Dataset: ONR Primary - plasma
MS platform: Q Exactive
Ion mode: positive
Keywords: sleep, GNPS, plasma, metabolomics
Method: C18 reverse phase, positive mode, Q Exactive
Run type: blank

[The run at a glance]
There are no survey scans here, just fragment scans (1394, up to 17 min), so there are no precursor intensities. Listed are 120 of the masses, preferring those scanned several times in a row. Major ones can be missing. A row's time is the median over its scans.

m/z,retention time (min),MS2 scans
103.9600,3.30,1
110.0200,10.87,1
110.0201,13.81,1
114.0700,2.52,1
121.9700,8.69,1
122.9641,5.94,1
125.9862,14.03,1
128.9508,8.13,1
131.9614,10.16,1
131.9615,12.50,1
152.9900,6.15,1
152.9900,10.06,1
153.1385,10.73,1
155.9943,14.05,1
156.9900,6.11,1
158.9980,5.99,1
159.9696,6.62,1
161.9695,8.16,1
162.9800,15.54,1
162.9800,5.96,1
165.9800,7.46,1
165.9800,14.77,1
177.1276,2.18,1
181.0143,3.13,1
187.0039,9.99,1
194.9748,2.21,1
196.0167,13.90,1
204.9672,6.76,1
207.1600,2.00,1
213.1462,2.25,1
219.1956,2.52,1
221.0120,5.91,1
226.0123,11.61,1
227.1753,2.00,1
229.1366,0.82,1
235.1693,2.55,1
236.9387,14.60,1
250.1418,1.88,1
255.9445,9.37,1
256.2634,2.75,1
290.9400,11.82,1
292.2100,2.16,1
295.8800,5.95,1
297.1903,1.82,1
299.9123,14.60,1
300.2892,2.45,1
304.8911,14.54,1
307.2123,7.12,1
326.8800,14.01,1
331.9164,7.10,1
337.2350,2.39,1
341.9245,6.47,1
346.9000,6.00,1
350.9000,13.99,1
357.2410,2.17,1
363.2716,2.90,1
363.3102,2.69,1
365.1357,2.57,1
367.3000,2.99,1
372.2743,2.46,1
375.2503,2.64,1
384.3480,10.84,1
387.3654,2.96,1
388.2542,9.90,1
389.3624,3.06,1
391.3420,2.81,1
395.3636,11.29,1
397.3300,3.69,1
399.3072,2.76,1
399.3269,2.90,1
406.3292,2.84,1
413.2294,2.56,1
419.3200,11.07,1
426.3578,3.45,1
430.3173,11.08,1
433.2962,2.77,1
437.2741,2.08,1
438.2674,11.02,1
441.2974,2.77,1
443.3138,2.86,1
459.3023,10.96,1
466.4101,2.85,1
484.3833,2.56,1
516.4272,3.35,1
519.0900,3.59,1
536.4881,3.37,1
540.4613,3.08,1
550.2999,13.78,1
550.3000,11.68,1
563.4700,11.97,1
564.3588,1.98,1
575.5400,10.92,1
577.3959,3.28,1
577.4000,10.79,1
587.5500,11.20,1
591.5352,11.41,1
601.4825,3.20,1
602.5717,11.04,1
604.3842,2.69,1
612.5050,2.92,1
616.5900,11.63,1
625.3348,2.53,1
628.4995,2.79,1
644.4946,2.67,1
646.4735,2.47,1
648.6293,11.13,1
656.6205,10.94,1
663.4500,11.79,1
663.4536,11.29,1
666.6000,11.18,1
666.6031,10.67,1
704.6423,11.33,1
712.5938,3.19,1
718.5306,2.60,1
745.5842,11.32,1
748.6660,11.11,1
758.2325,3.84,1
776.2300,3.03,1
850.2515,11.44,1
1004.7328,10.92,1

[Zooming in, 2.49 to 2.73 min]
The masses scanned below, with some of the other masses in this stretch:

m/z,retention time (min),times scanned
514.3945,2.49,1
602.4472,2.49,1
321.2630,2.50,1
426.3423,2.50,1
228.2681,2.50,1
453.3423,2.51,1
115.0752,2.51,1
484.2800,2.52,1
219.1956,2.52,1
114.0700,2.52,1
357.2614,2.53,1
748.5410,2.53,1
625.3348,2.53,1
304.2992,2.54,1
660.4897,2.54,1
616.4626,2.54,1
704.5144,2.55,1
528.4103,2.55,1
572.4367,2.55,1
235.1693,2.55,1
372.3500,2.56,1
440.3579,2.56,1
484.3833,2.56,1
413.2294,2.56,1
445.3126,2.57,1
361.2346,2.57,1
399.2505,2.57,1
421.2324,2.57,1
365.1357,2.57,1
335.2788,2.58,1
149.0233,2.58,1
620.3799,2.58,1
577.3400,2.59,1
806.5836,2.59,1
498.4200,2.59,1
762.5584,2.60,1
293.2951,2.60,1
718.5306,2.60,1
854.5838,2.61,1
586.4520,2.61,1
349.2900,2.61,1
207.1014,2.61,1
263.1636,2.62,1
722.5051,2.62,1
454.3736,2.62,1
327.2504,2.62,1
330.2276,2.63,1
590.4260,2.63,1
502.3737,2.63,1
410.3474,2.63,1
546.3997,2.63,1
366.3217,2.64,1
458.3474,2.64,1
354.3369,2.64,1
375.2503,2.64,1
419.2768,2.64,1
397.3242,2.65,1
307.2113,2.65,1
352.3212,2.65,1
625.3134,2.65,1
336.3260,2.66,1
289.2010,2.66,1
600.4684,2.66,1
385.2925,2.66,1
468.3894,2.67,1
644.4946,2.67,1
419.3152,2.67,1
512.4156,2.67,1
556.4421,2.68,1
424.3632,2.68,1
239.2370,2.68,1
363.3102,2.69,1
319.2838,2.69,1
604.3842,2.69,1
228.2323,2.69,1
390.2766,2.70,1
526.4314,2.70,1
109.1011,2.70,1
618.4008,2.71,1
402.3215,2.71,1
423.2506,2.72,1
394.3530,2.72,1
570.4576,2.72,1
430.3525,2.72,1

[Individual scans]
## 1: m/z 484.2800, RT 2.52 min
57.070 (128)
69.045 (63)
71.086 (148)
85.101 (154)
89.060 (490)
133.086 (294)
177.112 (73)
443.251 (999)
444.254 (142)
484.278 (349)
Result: By mass alone: 133.086 C6H13O3+, 89.060 C4H9O2+, 85.101 C6H13+, 71.086 C5H11+, 69.045 C3H5N2+, 57.070 C4H9+. Commonly read as 133.086 (polyethylene glycol unit), 89.060 (polyethylene glycol unit), though other structures fit. No confident formula. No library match.

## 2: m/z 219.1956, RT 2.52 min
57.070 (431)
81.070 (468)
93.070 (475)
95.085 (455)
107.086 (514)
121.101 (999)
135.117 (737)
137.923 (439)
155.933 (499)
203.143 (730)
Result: Ion formula probably C12H27O3+. The call may need more than this one scan. (p = 0.80).
Peak formulas, by exact mass:
- 57.070 C4H9+
- 81.070 C6H9+
- 93.070 C7H9+
- 95.085 C7H11+
- 107.086 C8H11+
- 121.101 C9H13+
- 135.117 C10H15+

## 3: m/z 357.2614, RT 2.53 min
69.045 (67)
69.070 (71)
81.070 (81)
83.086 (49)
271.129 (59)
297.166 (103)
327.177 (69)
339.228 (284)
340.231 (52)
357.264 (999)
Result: By mass alone: 83.086 C6H11+, 81.070 C6H9+, 69.070 C5H9+, 69.045 C3H5N2+. No confident formula. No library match.

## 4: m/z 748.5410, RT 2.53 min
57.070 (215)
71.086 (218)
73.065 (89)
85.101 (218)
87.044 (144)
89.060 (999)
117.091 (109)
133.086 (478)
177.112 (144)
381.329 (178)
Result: [M+NH4]+ of C36H74O14; a weak lead is CCCCCCCCCCOCCOCCOCCOCCOCCOCCOCCOCCOCCOCCOCCOCCOCCO or something close to it. (p = 0.60).
Peak formulas, by exact mass:
- 57.070 C4H9+
- 71.086 C5H11+
- 73.065 C4H9O+
- 85.101 C6H13+
- 87.044 C4H7O2+
- 89.060 C4H9O2+
- 117.091 C6H13O2+
- 133.086 C6H13O3+
- 177.112 C8H17O4+

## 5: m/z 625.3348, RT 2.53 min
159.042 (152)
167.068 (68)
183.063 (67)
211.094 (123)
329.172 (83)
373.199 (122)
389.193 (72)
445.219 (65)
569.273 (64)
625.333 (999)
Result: C34H50NaO9+; most likely C34H50O9 as [M+Na]+. No structure assigned. (p = 0.83).
Peak formulas, by exact mass:
- 159.042 C8H8NaO2+
- 167.068 C7H12NaO3+
- 183.063 C7H12NaO4+
- 211.094 C9H16NaO4+
- 329.172 C18H26NaO4+
- 373.199 C20H30NaO5+
- 389.193 C20H30NaO6+
- 445.219 C23H34NaO7+
- 569.273 C30H42NaO9+ loss of C4H8
- 625.333 C34H50NaO9+ (precursor)

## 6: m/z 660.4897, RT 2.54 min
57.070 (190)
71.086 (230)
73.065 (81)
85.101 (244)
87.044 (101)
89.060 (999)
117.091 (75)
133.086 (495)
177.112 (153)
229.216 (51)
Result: [M+NH4]+ of C32H66O12; a weak lead is CCCCCCCCCCOCCOCCOCCOCCOCCOCCOCCOCCOCCOCCOCCO or something close to it. (p = 0.61).
Peak formulas, by exact mass:
- 57.070 C4H9+
- 71.086 C5H11+
- 73.065 C4H9O+
- 85.101 C6H13+
- 87.044 C4H7O2+
- 89.060 C4H9O2+
- 117.091 C6H13O2+
- 133.086 C6H13O3+
- 177.112 C8H17O4+
- 229.216 C14H29O2+

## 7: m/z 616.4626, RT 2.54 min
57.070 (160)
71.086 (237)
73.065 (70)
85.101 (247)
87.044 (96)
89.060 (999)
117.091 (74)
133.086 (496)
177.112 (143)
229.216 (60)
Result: Level 3: related to the [M+NH4]+ ion of Polidocanol, CCCCCCCCCCCCOCCOCCOCCOCCOCCOCCOCCOCCOCCO, with +O (+15.9949 Da). That gives C30H62O11 ([M+NH4]+). Reads as an extra oxygen (hydroxylated or oxidized form). The formula is firmer than the structure.
Peak formulas, by exact mass:
- 57.070 C4H9+
- 71.086 C5H11+
- 73.065 C4H9O+
- 85.101 C6H13+
- 87.044 C4H7O2+
- 89.060 C4H9O2+
- 117.091 C6H13O2+
- 133.086 C6H13O3+
- 177.112 C8H17O4+
- 229.216 C14H29O2+

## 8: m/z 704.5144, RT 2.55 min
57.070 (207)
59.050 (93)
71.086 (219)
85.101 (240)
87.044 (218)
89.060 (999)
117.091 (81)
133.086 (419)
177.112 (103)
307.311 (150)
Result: [M+NH4]+ of C34H70O13; a weak lead is CCCCCCCCCCOCCOCCOCCOCCOCCOCCOCCOCCOCCOCCOCCOCCO or something close to it. (p = 0.56).
Peak formulas, by exact mass:
- 57.070 C4H9+
- 59.050 C3H7O+
- 71.086 C5H11+
- 85.101 C6H13+
- 87.044 C4H7O2+
- 89.060 C4H9O2+
- 117.091 C6H13O2+
- 133.086 C6H13O3+
- 177.112 C8H17O4+

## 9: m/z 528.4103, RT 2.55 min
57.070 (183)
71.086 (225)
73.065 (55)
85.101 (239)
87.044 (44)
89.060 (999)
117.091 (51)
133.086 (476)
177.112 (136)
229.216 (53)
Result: [M+NH4]+ of C26H54O9; probably CCCCCCCCCCOCCOCCOCCOCCOCCOCCOCCOCCO or a near isomer. (p = 0.71). Class: Organooxygen compounds.
Peak formulas, by exact mass:
- 57.070 C4H9+
- 71.086 C5H11+
- 73.065 C4H9O+
- 85.101 C6H13+
- 87.044 C4H7O2+
- 89.060 C4H9O2+
- 117.091 C6H13O2+
- 133.086 C6H13O3+
- 177.112 C8H17O4+
- 229.216 C14H29O2+

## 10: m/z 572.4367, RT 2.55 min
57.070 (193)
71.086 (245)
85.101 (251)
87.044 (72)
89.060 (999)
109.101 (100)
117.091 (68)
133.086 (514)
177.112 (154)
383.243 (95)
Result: [M+NH4]+ of C28H58O10; a weak lead is CCCCCCCCCCOCCOCCOCCOCCOCCOCCOCCOCCOCCO or something close to it. (p = 0.53).
Peak formulas, by exact mass:
- 57.070 C4H9+
- 71.086 C5H11+
- 85.101 C6H13+
- 87.044 C4H7O2+
- 89.060 C4H9O2+
- 109.101 C8H13+
- 117.091 C6H13O2+
- 133.086 C6H13O3+
- 177.112 C8H17O4+

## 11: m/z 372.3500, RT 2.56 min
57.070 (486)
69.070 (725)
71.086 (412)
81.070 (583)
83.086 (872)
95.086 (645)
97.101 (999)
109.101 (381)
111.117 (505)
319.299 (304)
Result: By mass alone: 111.117 C8H15+, 109.101 C8H13+, 97.101 C7H13+, 95.086 C7H11+, 83.086 C6H11+, 81.070 C6H9+, 71.086 C5H11+, 69.070 C5H9+, 57.070 C4H9+. No confident formula. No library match.

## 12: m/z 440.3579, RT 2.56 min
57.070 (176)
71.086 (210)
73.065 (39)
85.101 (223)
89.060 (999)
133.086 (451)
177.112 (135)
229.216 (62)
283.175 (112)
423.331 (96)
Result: [M+NH4]+ of C22H46O7; a weak lead is CCCCCCCCCCOCCOCCOCCOCCOCCOCCO or something close to it. (p = 0.64).
Peak formulas, by exact mass:
- 57.070 C4H9+
- 71.086 C5H11+
- 85.101 C6H13+
- 89.060 C4H9O2+
- 133.086 C6H13O3+
- 177.112 C8H17O4+
- 229.216 C14H29O2+
- 283.175 C12H27O7+
- 423.331 C22H47O7+ loss of NH3

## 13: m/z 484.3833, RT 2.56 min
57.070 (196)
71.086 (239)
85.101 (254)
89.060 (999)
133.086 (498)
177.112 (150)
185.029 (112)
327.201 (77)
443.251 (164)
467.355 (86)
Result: [M+NH4]+ of C24H50O8; a weak lead is CCCCCCCCCCOCCOCCOCCOCCOCCOCCOCCO or something close to it. (p = 0.66).
Peak formulas, by exact mass:
- 57.070 C4H9+
- 71.086 C5H11+
- 85.101 C6H13+
- 89.060 C4H9O2+
- 133.086 C6H13O3+
- 177.112 C8H17O4+
- 185.029 C4H9O8+
- 327.201 C14H31O8+

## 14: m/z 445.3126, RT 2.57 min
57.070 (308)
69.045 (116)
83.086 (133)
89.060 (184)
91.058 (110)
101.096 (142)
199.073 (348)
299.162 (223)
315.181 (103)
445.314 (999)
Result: Comes out with scan 12, and the two masses fit one molecule, C22H46O7, as [M+NH4]+ there and [M+Na]+ here. [M+Na]+ of C22H46O7; a weak lead is CCCCCCCCCCOCCOCCOCCOCCOCCOCCO or something close to it. This ion alone may not settle the call. (p = 0.57).
Peak formulas, by exact mass:
- 57.070 C4H9+
- 83.086 C6H11+
- 89.060 C4H9O2+
- 101.096 C6H13O+
- 445.314 C22H46NaO7+ (precursor)

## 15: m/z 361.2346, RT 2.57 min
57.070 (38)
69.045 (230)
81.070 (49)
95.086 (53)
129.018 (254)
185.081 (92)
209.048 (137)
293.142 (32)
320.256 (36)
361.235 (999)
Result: Ion formula probably C20H34NaO4+. (p = 0.53).
Ranked candidates for C20H34O4 [M+Na]+:
- 11-Deoxy-PGE1, CCCCCC(O)C=CC1CCC(=O)C1CCCCCCC(=O)O (7%)
- CC(CCC1(C)C(C)CCC2(CO)C(CO)=CCCC21)CC(=O)O (3%)
- other (90%)
Peak formulas, by exact mass:
- 57.070 C4H9+
- 81.070 C6H9+
- 95.086 C7H11+
- 129.018 C5H5O4+
- 185.081 C9H13O4+
- 361.235 C20H34NaO4+ (precursor)

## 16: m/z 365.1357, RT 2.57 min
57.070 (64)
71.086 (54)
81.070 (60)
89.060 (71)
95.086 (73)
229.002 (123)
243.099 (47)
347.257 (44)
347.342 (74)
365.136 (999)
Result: C20H22NaO5+; most likely C20H22O5 as [M+Na]+. No structure assigned. (p = 0.93).
Peak formulas, by exact mass:
- 57.070 C4H9+
- 71.086 C5H11+
- 81.070 C6H9+
- 95.086 C7H11+
- 243.099 C13H16NaO3+
- 365.136 C20H22NaO5+ (precursor)

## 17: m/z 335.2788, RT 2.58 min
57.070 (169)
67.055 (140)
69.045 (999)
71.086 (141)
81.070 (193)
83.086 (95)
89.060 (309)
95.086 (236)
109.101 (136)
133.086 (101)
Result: C18H39O5+; most likely C18H38O5 as [M+H]+. No structure assigned. (p = 0.90).
Ranked candidates for C18H38O5 [M+H]+:
- 2-[2-[2-(2-decoxyethoxy)ethoxy]ethoxy]ethanol, CCCCCCCCCCOCCOCCOCCOCCO (22%)
- other (78%)
Peak formulas, by exact mass:
- 57.070 C4H9+
- 67.055 C5H7+
- 71.086 C5H11+
- 81.070 C6H9+
- 83.086 C6H11+
- 95.086 C7H11+
- 109.101 C8H13+

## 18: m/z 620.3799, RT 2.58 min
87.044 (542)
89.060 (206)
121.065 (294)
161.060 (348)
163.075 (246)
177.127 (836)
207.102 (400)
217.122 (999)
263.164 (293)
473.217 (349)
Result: Elutes with scan 5, and together they fit one molecule, C34H50O9, as [M+Na]+ there and [M+NH4]+ here. The ion is then C34H54NO9+.
Peak formulas, by exact mass:
- 87.044 C4H7O2+
- 121.065 C8H9O+
- 161.060 C10H9O2+
- 163.075 C10H11O2+
- 177.127 C12H17O+
- 207.102 C12H15O3+
- 217.122 C14H17O2+
- 263.164 C16H23O3+

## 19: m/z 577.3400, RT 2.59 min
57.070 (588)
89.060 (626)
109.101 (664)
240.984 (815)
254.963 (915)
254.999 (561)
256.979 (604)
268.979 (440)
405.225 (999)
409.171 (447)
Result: By mass alone: 109.101 C8H13+, 89.060 C4H9O2+, 57.070 C4H9+. Commonly read as 89.060 (polyethylene glycol unit), though other structures fit. No confident formula. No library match.

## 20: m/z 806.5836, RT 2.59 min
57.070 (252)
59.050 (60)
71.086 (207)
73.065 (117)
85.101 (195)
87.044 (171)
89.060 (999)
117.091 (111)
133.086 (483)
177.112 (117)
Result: [M+NH4]+ of C39H80O15; a weak lead is CCCCCCCCCCCOCCOCCOCCOCCOCCOCCOCCOCCOCCOCCOCCOCCOCCOCCO or something close to it. (p = 0.52). Class: Organooxygen compounds.
Ranked candidates for C39H80O15 [M+NH4]+:
- CCCCCCCCCCCOCCOCCOCCOCCOCCOCCOCCOCCOCCOCCOCCOCCOCCOCCO (38%)
- other (62%)
Peak formulas, by exact mass:
- 57.070 C4H9+
- 59.050 C3H7O+
- 71.086 C5H11+
- 73.065 C4H9O+
- 85.101 C6H13+
- 87.044 C4H7O2+
- 89.060 C4H9O2+
- 117.091 C6H13O2+
- 133.086 C6H13O3+
- 177.112 C8H17O4+

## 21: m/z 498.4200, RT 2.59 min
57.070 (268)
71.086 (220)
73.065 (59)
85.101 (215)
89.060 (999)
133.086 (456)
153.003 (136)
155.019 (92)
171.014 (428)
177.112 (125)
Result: By mass alone: 133.086 C6H13O3+, 89.060 C4H9O2+, 85.101 C6H13+, 73.065 C4H9O+, 71.086 C5H11+, 57.070 C4H9+. Commonly read as 133.086 (polyethylene glycol unit), 89.060 (polyethylene glycol unit), though other structures fit. No confident formula. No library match.

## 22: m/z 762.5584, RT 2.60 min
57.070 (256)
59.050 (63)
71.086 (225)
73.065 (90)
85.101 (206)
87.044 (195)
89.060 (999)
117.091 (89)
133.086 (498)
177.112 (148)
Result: C37H80NO14+; most likely C37H76O14 as [M+NH4]+. No structure assigned. (p = 0.88).
Ranked candidates for C37H76O14 [M+NH4]+:
- CCCCCCCCCCCOCCOCCOCCOCCOCCOCCOCCOCCOCCOCCOCCOCCOCCO (46%)
- other (54%)
Peak formulas, by exact mass:
- 57.070 C4H9+
- 59.050 C3H7O+
- 71.086 C5H11+
- 73.065 C4H9O+
- 85.101 C6H13+
- 87.044 C4H7O2+
- 89.060 C4H9O2+
- 117.091 C6H13O2+
- 133.086 C6H13O3+
- 177.112 C8H17O4+

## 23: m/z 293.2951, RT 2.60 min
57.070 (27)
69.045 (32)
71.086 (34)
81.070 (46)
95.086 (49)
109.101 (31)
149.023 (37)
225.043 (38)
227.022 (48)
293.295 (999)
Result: By mass alone: 109.101 C8H13+, 95.086 C7H11+, 81.070 C6H9+, 71.086 C5H11+, 69.045 C3H5N2+, 57.070 C4H9+. No confident formula. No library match.

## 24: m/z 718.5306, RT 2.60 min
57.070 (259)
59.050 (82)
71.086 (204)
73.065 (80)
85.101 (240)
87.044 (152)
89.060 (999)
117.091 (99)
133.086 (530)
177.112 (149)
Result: C35H76NO13+; most likely C35H72O13 as [M+NH4]+. No structure assigned. (p = 0.99).
Ranked candidates for C35H72O13 [M+NH4]+:
- CCCCCCCCCCCOCCOCCOCCOCCOCCOCCOCCOCCOCCOCCOCCOCCO (48%)
- other (52%)
Peak formulas, by exact mass:
- 57.070 C4H9+
- 59.050 C3H7O+
- 71.086 C5H11+
- 73.065 C4H9O+
- 85.101 C6H13+
- 87.044 C4H7O2+
- 89.060 C4H9O2+
- 117.091 C6H13O2+
- 133.086 C6H13O3+
- 177.112 C8H17O4+

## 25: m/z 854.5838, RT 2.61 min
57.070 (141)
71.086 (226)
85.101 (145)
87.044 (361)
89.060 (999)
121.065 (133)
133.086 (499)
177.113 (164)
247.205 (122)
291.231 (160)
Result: [M+NH4]+ of C43H80O15; a weak lead is CCCCCCCCCc1ccc(OCCOCCOCCOCCOCCOCCOCCOCCOCCOCCOCCOCCOCCOCCO)cc1 or something close to it. (p = 0.52).
Ranked candidates for C43H80O15 [M+NH4]+:
- CCCCCCCCCc1ccc(OCCOCCOCCOCCOCCOCCOCCOCCOCCOCCOCCOCCOCCOCCO)cc1 (33%)
- CCC(C)CCC(CC)c1ccc(OCCOCCOCCOCCOCCOCCOCCOCCOCCOCCOCCOCCOCCOCCO)cc1 (6%)
- CCCCCCC(C)(C)c1ccc(OCCOCCOCCOCCOCCOCCOCCOCCOCCOCCOCCOCCOCCOCCO)cc1 (4%)
- other (57%)
Peak formulas, by exact mass:
- 57.070 C4H9+
- 71.086 C5H11+
- 85.101 C6H13+
- 87.044 C4H7O2+
- 89.060 C4H9O2+
- 121.065 C8H9O+
- 133.086 C6H13O3+
- 177.113 C8H17O4+
- 247.205 C17H27O+
- 291.231 C19H31O2+

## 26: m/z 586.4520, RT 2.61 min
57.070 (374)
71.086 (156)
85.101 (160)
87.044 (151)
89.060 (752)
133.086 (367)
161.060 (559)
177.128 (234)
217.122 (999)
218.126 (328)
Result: C29H64NO10+; most likely C29H60O10 as [M+NH4]+. No structure assigned. (p = 0.98). Class: Organooxygen compounds.
Ranked candidates for C29H60O10 [M+NH4]+:
- CCCCCCCCCCCOCCOCCOCCOCCOCCOCCOCCOCCOCCO (45%)
- other (55%)
Peak formulas, by exact mass:
- 57.070 C4H9+
- 71.086 C5H11+
- 85.101 C6H13+
- 87.044 C4H7O2+
- 89.060 C4H9O2+
- 133.086 C6H13O3+
- 161.060 C10H9O2+
- 177.128 C12H17O+
- 217.122 C14H17O2+

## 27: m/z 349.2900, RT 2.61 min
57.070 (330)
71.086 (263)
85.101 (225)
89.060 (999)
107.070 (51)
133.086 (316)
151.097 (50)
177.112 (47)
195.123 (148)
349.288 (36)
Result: By mass alone: 133.086 C6H13O3+, 107.070 C4H11O3+, 89.060 C4H9O2+, 85.101 C6H13+, 71.086 C5H11+, 57.070 C4H9+. Commonly read as 133.086 (polyethylene glycol unit), 89.060 (polyethylene glycol unit), though other structures fit. No confident formula. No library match.

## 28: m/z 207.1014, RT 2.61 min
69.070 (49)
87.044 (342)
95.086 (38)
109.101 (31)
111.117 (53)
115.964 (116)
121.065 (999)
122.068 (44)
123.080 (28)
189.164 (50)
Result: Ion formula C12H15O3+; adduct and structure open. (p = 1.00).
Peak formulas, by exact mass:
- 69.070 C5H9+
- 87.044 C4H7O2+
- 121.065 C8H9O+ loss of C4H6O2

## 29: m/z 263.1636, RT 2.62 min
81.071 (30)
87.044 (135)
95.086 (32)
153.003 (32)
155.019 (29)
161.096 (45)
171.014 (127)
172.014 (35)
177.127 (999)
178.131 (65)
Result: Ion formula C16H23O3+; adduct and structure open. (p = 0.99).
Peak formulas, by exact mass:
- 87.044 C4H7O2+
- 161.096 C11H13O+
- 177.127 C12H17O+ loss of C4H6O2

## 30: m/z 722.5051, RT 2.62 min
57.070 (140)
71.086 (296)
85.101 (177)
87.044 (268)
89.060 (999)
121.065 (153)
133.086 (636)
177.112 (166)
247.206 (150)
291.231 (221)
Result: [M+NH4]+ of C37H68O12; a weak lead is CCCCCCCCCc1ccc(OCCOCCOCCOCCOCCOCCOCCOCCOCCOCCOCCO)cc1 or something close to it. (p = 0.53).
Ranked candidates for C37H68O12 [M+NH4]+:
- CCCCCCCCCc1ccc(OCCOCCOCCOCCOCCOCCOCCOCCOCCOCCOCCO)cc1 (37%)
- CCCCCCC(C)(C)c1ccc(OCCOCCOCCOCCOCCOCCOCCOCCOCCOCCOCCO)cc1 (11%)
- CCC(C)CCC(CC)c1ccc(OCCOCCOCCOCCOCCOCCOCCOCCOCCOCCOCCO)cc1 (6%)
- other (46%)
Peak formulas, by exact mass:
- 57.070 C4H9+
- 71.086 C5H11+
- 85.101 C6H13+
- 87.044 C4H7O2+
- 89.060 C4H9O2+
- 121.065 C8H9O+
- 133.086 C6H13O3+
- 177.112 C8H17O4+
- 247.206 C17H27O+
- 291.231 C19H31O2+

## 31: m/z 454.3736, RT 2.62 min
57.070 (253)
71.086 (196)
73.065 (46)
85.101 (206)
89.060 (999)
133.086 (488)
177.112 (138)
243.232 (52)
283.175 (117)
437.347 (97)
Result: [M+NH4]+ of C23H48O7; a weak lead is CCCCCCCCCCCOCCOCCOCCOCCOCCOCCO or something close to it. (p = 0.67).
Peak formulas, by exact mass:
- 57.070 C4H9+
- 71.086 C5H11+
- 73.065 C4H9O+
- 85.101 C6H13+
- 89.060 C4H9O2+
- 133.086 C6H13O3+
- 177.112 C8H17O4+
- 243.232 C15H31O2+
- 283.175 C12H27O7+
- 437.347 C23H49O7+ loss of NH3

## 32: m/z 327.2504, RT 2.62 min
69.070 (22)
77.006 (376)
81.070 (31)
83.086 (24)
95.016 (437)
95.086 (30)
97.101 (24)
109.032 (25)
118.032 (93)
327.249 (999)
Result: By mass alone: 97.101 C7H13+, 95.086 C7H11+, 83.086 C6H11+, 81.070 C6H9+, 69.070 C5H9+. No confident formula. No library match.

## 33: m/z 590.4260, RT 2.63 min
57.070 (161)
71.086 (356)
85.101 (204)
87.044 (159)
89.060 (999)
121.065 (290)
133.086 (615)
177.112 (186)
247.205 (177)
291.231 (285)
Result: [M+NH4]+ of C31H56O9; a weak lead is CCCCCCCCCc1ccc(OCCOCCOCCOCCOCCOCCOCCOCCO)cc1 or something close to it. (p = 0.52).
Ranked candidates for C31H56O9 [M+NH4]+:
- CCCCCCCCCc1ccc(OCCOCCOCCOCCOCCOCCOCCOCCO)cc1 (30%)
- CCCCCCC(C)(C)c1ccc(OCCOCCOCCOCCOCCOCCOCCOCCO)cc1 (20%)
- other (50%)
Peak formulas, by exact mass:
- 57.070 C4H9+
- 71.086 C5H11+
- 85.101 C6H13+
- 87.044 C4H7O2+
- 121.065 C8H9O+
- 247.205 C17H27O+
- 291.231 C19H31O2+

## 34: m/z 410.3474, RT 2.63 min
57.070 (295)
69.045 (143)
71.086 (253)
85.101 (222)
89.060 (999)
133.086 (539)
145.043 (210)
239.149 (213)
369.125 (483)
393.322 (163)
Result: C21H48NO6+; most likely C21H44O6 as [M+NH4]+. No structure assigned. (p = 0.93).
Ranked candidates for C21H44O6 [M+NH4]+:
- 2-[2-[2-[2-(2-undecoxyethoxy)ethoxy]ethoxy]ethoxy]ethanol, CCCCCCCCCCCOCCOCCOCCOCCOCCO (44%)
- CCCCCCCC(C)CCOCCOCCOCCOCCOCCO (7%)
- CCCCCCC(C)CCCOCCOCCOCCOCCOCCO (5%)
- CCCCCCCCC(C)COCCOCCOCCOCCOCCO (5%)
- CC(C)CCCCCCCCOCCOCCOCCOCCOCCO (4%)
- other (35%)
Peak formulas, by exact mass:
- 57.070 C4H9+
- 71.086 C5H11+
- 85.101 C6H13+
- 239.149 C10H23O6+
- 393.322 C21H45O6+ loss of NH3

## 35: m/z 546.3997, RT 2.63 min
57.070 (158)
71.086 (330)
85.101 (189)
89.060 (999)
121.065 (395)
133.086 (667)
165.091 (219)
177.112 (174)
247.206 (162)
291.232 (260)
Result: [M+NH4]+ of C29H52O8; a weak lead is CCCCCCCCCc1ccc(OCCOCCOCCOCCOCCOCCOCCO)cc1 or something close to it. (p = 0.52).
Ranked candidates for C29H52O8 [M+NH4]+:
- CCCCCCCCCc1ccc(OCCOCCOCCOCCOCCOCCOCCO)cc1 (22%)
- CCCCCCC(C)(C)c1ccc(OCCOCCOCCOCCOCCOCCOCCO)cc1 (18%)
- other (60%)
Peak formulas, by exact mass:
- 57.070 C4H9+
- 71.086 C5H11+
- 85.101 C6H13+
- 121.065 C8H9O+
- 165.091 C10H13O2+
- 247.206 C17H27O+
- 291.232 C19H31O2+

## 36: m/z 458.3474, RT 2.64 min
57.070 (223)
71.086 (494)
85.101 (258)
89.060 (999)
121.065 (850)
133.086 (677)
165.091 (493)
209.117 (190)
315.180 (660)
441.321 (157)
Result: C25H48NO6+; most likely C25H44O6 as [M+NH4]+. No structure assigned. (p = 0.97).
Ranked candidates for C25H44O6 [M+NH4]+:
- CCCCCCC(C)(C)c1ccc(OCCOCCOCCOCCOCCO)cc1 (28%)
- CCCCCCCCCc1ccc(OCCOCCOCCOCCOCCO)cc1 (14%)
- other (58%)
Peak formulas, by exact mass:
- 57.070 C4H9+
- 71.086 C5H11+
- 85.101 C6H13+
- 121.065 C8H9O+
- 165.091 C10H13O2+
- 209.117 C12H17O3+
- 315.180 C16H27O6+
- 441.321 C25H45O6+ loss of NH3

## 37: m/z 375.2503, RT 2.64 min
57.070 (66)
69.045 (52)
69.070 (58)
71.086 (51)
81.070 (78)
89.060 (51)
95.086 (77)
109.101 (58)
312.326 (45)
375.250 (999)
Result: Ion formula probably C21H36NaO4+. (p = 0.55).
Peak formulas, by exact mass:
- 57.070 C4H9+
- 69.070 C5H9+
- 71.086 C5H11+
- 81.070 C6H9+
- 95.086 C7H11+
- 109.101 C8H13+
- 375.250 C21H36NaO4+ (precursor)

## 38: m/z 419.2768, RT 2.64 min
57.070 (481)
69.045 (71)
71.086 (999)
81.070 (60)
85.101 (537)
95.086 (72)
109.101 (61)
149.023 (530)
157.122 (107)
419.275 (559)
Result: By mass alone: 157.122 C9H17O2+, 109.101 C8H13+, 95.086 C7H11+, 85.101 C6H13+, 81.070 C6H9+, 71.086 C5H11+, 69.045 C3H5N2+, 57.070 C4H9+. Formula candidates: C23H40NaO5+ 0.12. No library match.

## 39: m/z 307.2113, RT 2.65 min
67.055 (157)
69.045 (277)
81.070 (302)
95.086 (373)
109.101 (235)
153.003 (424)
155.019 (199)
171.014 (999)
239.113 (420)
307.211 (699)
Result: By mass alone: 95.086 C7H11+, 81.070 C6H9+, 69.045 C3H5N2+, 67.055 C5H7+. No confident formula. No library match.

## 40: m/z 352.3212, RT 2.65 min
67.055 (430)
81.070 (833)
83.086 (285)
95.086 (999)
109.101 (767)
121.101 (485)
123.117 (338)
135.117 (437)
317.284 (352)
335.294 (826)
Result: C22H42NO2+; most likely C22H38O2 as [M+NH4]+. No structure assigned. (p = 0.75).
Peak formulas, by exact mass:
- 67.055 C5H7+
- 81.070 C6H9+
- 83.086 C6H11+
- 95.086 C7H11+
- 109.101 C8H13+
- 121.101 C9H13+
- 123.117 C9H15+
- 135.117 C10H15+
- 317.284 C22H37O+ loss of H2O + NH3
- 335.294 C22H39O2+ loss of NH3

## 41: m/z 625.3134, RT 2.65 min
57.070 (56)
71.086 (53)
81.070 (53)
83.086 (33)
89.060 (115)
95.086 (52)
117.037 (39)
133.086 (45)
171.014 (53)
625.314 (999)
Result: Likely Cc1cc(CCC(=O)OCCOCCOCCOC(=O)CCc2cc(C)c(O)c(C(C)(C)C)c2)cc(C(C)(C)C)c1O (C34H50O8, [M+K]+). This ion alone may not settle the call. (p = 0.71).
Peak formulas, by exact mass:
- 57.070 C4H9+ (*C(C)(C)C)
- 71.086 C5H11+
- 81.070 C6H9+
- 83.086 C6H11+
- 95.086 C7H11+
- 625.314 C34H50KO8+ (precursor)

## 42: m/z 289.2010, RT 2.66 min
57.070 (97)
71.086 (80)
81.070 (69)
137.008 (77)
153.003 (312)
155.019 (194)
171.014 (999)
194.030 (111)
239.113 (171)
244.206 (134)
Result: By mass alone: 81.070 C6H9+, 71.086 C5H11+, 57.070 C4H9+. No confident formula. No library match.

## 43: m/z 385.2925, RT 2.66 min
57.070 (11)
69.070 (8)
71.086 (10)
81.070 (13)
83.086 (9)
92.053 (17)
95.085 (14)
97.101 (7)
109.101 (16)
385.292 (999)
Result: Ion formula C20H42NaO5+; adduct and structure open. (p = 0.98). Class: Organooxygen compounds. This ion alone may not settle the call.
Peak formulas, by exact mass:
- 57.070 C4H9+
- 69.070 C5H9+
- 71.086 C5H11+
- 81.070 C6H9+
- 83.086 C6H11+
- 95.085 C7H11+
- 97.101 C7H13+
- 109.101 C8H13+
- 385.292 C20H42NaO5+ (precursor)

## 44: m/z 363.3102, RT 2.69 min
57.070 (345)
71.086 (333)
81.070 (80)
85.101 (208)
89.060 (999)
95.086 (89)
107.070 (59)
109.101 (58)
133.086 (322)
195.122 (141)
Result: Tentative: 3,6,9,12-Tetraoxatetracosan-1-ol (C20H42O5, [M+H]+), CCCCCCCCCCCCOCCOCCOCCOCCO, or a close isomer. The spectrum does not place double bonds or branches.
Peak formulas, by exact mass:
- 57.070 C4H9+
- 71.086 C5H11+
- 85.101 C6H13+
- 107.070 C4H11O3+
- 195.122 C8H19O5+

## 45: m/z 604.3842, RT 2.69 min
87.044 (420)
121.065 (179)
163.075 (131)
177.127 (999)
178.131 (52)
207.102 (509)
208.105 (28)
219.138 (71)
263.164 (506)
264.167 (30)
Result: Elutes with scan 41, and together they fit one molecule, C34H50O8, as [M+K]+ there and [M+NH4]+ here. Likely Cc1cc(CCC(=O)OCCOCCOCCOC(=O)CCc2cc(C)c(O)c(C(C)(C)C)c2)cc(C(C)(C)C)c1O (C34H50O8, [M+NH4]+). (p = 0.85). Class: Benzene and substituted derivatives.
Ranked candidates for C34H50O8 [M+NH4]+:
- Cc1cc(CCC(=O)OCCOCCOCCOC(=O)CCc2cc(C)c(O)c(C(C)(C)C)c2)cc(C(C)(C)C)c1O (85%)
- other (15%)
Peak formulas, by exact mass:
- 87.044 C4H7O2+
- 121.065 C8H9O+
- 163.075 C10H11O2+
- 177.127 C12H17O+ (*Cc1cc(C)c(O)c(C(C)(C)C)c1)
- 207.102 C12H15O3+
- 219.138 C14H19O2+ (*C(=O)CCc1cc(C)c(O)c(C(C)(C)C)c1)
- 263.164 C16H23O3+ (*CCOC(=O)CCc1cc(C)c(O)c(C(C)(C)C)c1)

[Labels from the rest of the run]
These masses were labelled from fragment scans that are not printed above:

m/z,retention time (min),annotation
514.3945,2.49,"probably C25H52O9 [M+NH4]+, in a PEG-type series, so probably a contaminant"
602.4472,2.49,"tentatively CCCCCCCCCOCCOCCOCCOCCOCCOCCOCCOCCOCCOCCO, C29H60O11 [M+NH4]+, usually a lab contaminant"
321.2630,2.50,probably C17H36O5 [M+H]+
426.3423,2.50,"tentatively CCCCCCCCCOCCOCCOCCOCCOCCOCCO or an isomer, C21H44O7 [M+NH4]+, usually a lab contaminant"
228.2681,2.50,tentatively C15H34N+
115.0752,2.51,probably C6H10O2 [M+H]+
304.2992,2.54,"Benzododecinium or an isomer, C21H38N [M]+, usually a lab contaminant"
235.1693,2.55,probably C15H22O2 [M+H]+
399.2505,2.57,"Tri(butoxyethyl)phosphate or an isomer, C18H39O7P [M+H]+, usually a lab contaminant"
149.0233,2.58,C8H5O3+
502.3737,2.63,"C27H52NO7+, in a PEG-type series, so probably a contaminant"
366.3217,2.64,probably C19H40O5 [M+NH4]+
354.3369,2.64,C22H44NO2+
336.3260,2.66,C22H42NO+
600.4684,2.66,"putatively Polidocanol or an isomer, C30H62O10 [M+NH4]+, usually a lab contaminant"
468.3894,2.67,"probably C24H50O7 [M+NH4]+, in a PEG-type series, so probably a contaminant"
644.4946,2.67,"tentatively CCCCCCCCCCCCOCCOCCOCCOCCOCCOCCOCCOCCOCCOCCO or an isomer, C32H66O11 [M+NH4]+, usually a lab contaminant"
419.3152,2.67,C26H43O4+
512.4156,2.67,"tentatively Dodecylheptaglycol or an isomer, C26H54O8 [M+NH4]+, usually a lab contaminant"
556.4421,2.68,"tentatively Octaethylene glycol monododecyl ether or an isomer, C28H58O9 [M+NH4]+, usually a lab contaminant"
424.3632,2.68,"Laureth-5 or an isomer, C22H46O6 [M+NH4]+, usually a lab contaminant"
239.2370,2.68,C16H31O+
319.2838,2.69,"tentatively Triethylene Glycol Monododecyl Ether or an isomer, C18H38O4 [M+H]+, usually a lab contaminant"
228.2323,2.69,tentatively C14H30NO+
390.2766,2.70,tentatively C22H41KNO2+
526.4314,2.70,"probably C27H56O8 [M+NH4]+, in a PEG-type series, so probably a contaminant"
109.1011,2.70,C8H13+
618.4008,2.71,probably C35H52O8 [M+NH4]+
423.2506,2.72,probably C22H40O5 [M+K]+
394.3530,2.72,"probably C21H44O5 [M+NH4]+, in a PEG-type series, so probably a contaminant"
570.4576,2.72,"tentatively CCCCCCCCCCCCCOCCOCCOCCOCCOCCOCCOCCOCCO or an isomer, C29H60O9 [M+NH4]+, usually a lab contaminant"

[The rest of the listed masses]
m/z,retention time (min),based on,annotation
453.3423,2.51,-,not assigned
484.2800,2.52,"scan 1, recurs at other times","not assigned (perhaps background, or a peak's tail)"
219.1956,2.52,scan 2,tentatively C12H27O3+
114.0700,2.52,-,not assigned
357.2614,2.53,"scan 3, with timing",probably [M+Na]+ of the molecule that gives 335.2788 (C18H38O5)
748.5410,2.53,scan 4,"tentatively CCCCCCCCCCOCCOCCOCCOCCOCCOCCOCCOCCOCCOCCOCCOCCOCCO or an isomer, C36H74O14 [M+NH4]+, usually a lab contaminant"
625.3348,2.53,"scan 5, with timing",probably [M+Na]+ of the molecule that gives 620.3799 (C34H50O9)
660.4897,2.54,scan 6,"tentatively CCCCCCCCCCOCCOCCOCCOCCOCCOCCOCCOCCOCCOCCOCCO or an isomer, C32H66O12 [M+NH4]+, usually a lab contaminant"
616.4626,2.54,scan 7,"probably C30H62O11 [M+NH4]+, in a PEG-type series, so probably a contaminant"
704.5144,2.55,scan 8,"tentatively CCCCCCCCCCOCCOCCOCCOCCOCCOCCOCCOCCOCCOCCOCCOCCO or an isomer, C34H70O13 [M+NH4]+, usually a lab contaminant"
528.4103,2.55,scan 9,"likely CCCCCCCCCCOCCOCCOCCOCCOCCOCCOCCOCCO or an isomer, C26H54O9 [M+NH4]+, usually a lab contaminant"
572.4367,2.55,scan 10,"tentatively CCCCCCCCCCOCCOCCOCCOCCOCCOCCOCCOCCOCCO or an isomer, C28H58O10 [M+NH4]+, usually a lab contaminant"
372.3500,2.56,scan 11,not assigned
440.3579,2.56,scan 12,"tentatively CCCCCCCCCCOCCOCCOCCOCCOCCOCCO or an isomer, C22H46O7 [M+NH4]+, usually a lab contaminant"
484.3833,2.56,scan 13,"tentatively CCCCCCCCCCOCCOCCOCCOCCOCCOCCOCCO or an isomer, C24H50O8 [M+NH4]+, usually a lab contaminant"
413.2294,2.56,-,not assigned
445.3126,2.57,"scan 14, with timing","probably [M+Na]+ of the molecule that gives 440.3579 (tentatively CCCCCCCCCCOCCOCCOCCOCCOCCOCCO or an isomer), usually a lab contaminant"
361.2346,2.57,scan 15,tentatively C20H34NaO4+
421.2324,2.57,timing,"probably [M+Na]+ of the molecule that gives 399.2505 (Tri(butoxyethyl)phosphate or an isomer), usually a lab contaminant"
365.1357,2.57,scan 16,probably C20H22O5 [M+Na]+
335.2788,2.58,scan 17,probably C18H38O5 [M+H]+
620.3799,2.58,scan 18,probably C34H50O9 [M+NH4]+
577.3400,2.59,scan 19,not assigned
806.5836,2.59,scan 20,"tentatively CCCCCCCCCCCOCCOCCOCCOCCOCCOCCOCCOCCOCCOCCOCCOCCOCCOCCO or an isomer, C39H80O15 [M+NH4]+, usually a lab contaminant"
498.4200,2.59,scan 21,not assigned
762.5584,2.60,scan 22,probably C37H76O14 [M+NH4]+
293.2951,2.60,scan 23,not assigned
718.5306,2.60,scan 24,probably C35H72O13 [M+NH4]+
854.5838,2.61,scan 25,"tentatively CCCCCCCCCc1ccc(OCCOCCOCCOCCOCCOCCOCCOCCOCCOCCOCCOCCOCCOCCO)cc1 or an isomer, C43H80O15 [M+NH4]+, usually a lab contaminant"
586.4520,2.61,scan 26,probably C29H60O10 [M+NH4]+
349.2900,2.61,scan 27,not assigned
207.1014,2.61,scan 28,C12H15O3+
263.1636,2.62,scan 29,C16H23O3+
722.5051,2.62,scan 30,"tentatively CCCCCCCCCc1ccc(OCCOCCOCCOCCOCCOCCOCCOCCOCCOCCOCCO)cc1 or an isomer, C37H68O12 [M+NH4]+, usually a lab contaminant"
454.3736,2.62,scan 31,"tentatively CCCCCCCCCCCOCCOCCOCCOCCOCCOCCO or an isomer, C23H48O7 [M+NH4]+, usually a lab contaminant"
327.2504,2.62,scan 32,not assigned
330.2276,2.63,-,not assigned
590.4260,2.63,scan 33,"tentatively CCCCCCCCCc1ccc(OCCOCCOCCOCCOCCOCCOCCOCCO)cc1 or an isomer, C31H56O9 [M+NH4]+, usually a lab contaminant"
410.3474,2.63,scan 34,probably C21H44O6 [M+NH4]+
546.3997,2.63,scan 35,"tentatively CCCCCCCCCc1ccc(OCCOCCOCCOCCOCCOCCOCCO)cc1 or an isomer, C29H52O8 [M+NH4]+, usually a lab contaminant"
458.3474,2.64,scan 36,"probably C25H44O6 [M+NH4]+, in a PEG-type series, so probably a contaminant"
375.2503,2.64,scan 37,tentatively C21H36NaO4+
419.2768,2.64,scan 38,not assigned
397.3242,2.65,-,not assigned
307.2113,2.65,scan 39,not assigned
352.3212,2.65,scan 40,probably C22H38O2 [M+NH4]+
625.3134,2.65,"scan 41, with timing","probably [M+K]+ of the molecule that gives 604.3842 (C34H50O8), usually a lab contaminant"
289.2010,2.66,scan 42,not assigned
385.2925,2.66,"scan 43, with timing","probably [M+Na]+ of the molecule that gives 363.3102 (tentatively 3,6,9,12-Tetraoxatetracosan-1-ol or an isomer), usually a lab contaminant"
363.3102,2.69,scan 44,"tentatively 3,6,9,12-Tetraoxatetracosan-1-ol or an isomer, C20H42O5 [M+H]+, usually a lab contaminant"
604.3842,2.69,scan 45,"likely Cc1cc(CCC(=O)OCCOCCOCCOC(=O)CCc2cc(C)c(O)c(C(C)(C)C)c2)cc(C(C)(C)C)c1O, C34H50O8 [M+NH4]+, usually a lab contaminant"
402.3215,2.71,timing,probably [M+NH4]+ of the molecule that gives 423.2506 (C22H40O5)
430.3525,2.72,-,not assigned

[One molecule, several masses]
- At 2.56 min, 2 masses probably come from one molecule, tentatively CCCCCCCCCCOCCOCCOCCOCCOCCOCCO or an isomer (C22H46O7), usually a lab contaminant: 440.3579 [M+NH4]+ and 445.3126 [M+Na]+.
- At 2.57 min, 2 masses probably come from one molecule, Tri(butoxyethyl)phosphate or an isomer (C18H39O7P), usually a lab contaminant: 399.2505 [M+H]+ and 421.2324 [M+Na]+.
- At 2.58 min, 2 masses probably come from one molecule, C18H38O5: 335.2788 [M+H]+ and 357.2614 [M+Na]+.
- At 2.58 min, 2 masses probably come from one molecule, C34H50O9: 620.3799 [M+NH4]+ and 625.3348 [M+Na]+.
- At 2.69 min, 2 masses probably come from one molecule, tentatively 3,6,9,12-Tetraoxatetracosan-1-ol or an isomer (C20H42O5), usually a lab contaminant: 363.3102 [M+H]+ and 385.2925 [M+Na]+.
- At 2.69 min, 2 masses probably come from one molecule, likely Cc1cc(CCC(=O)OCCOCCOCCOC(=O)CCc2cc(C)c(O)c(C(C)(C)C)c2)cc(C(C)(C)C)c1O (C34H50O8), usually a lab contaminant: 604.3842 [M+NH4]+ and 625.3134 [M+K]+.
- At 2.72 min, 2 masses probably come from one molecule, C22H40O5: 423.2506 [M+K]+ and 402.3215 [M+NH4]+.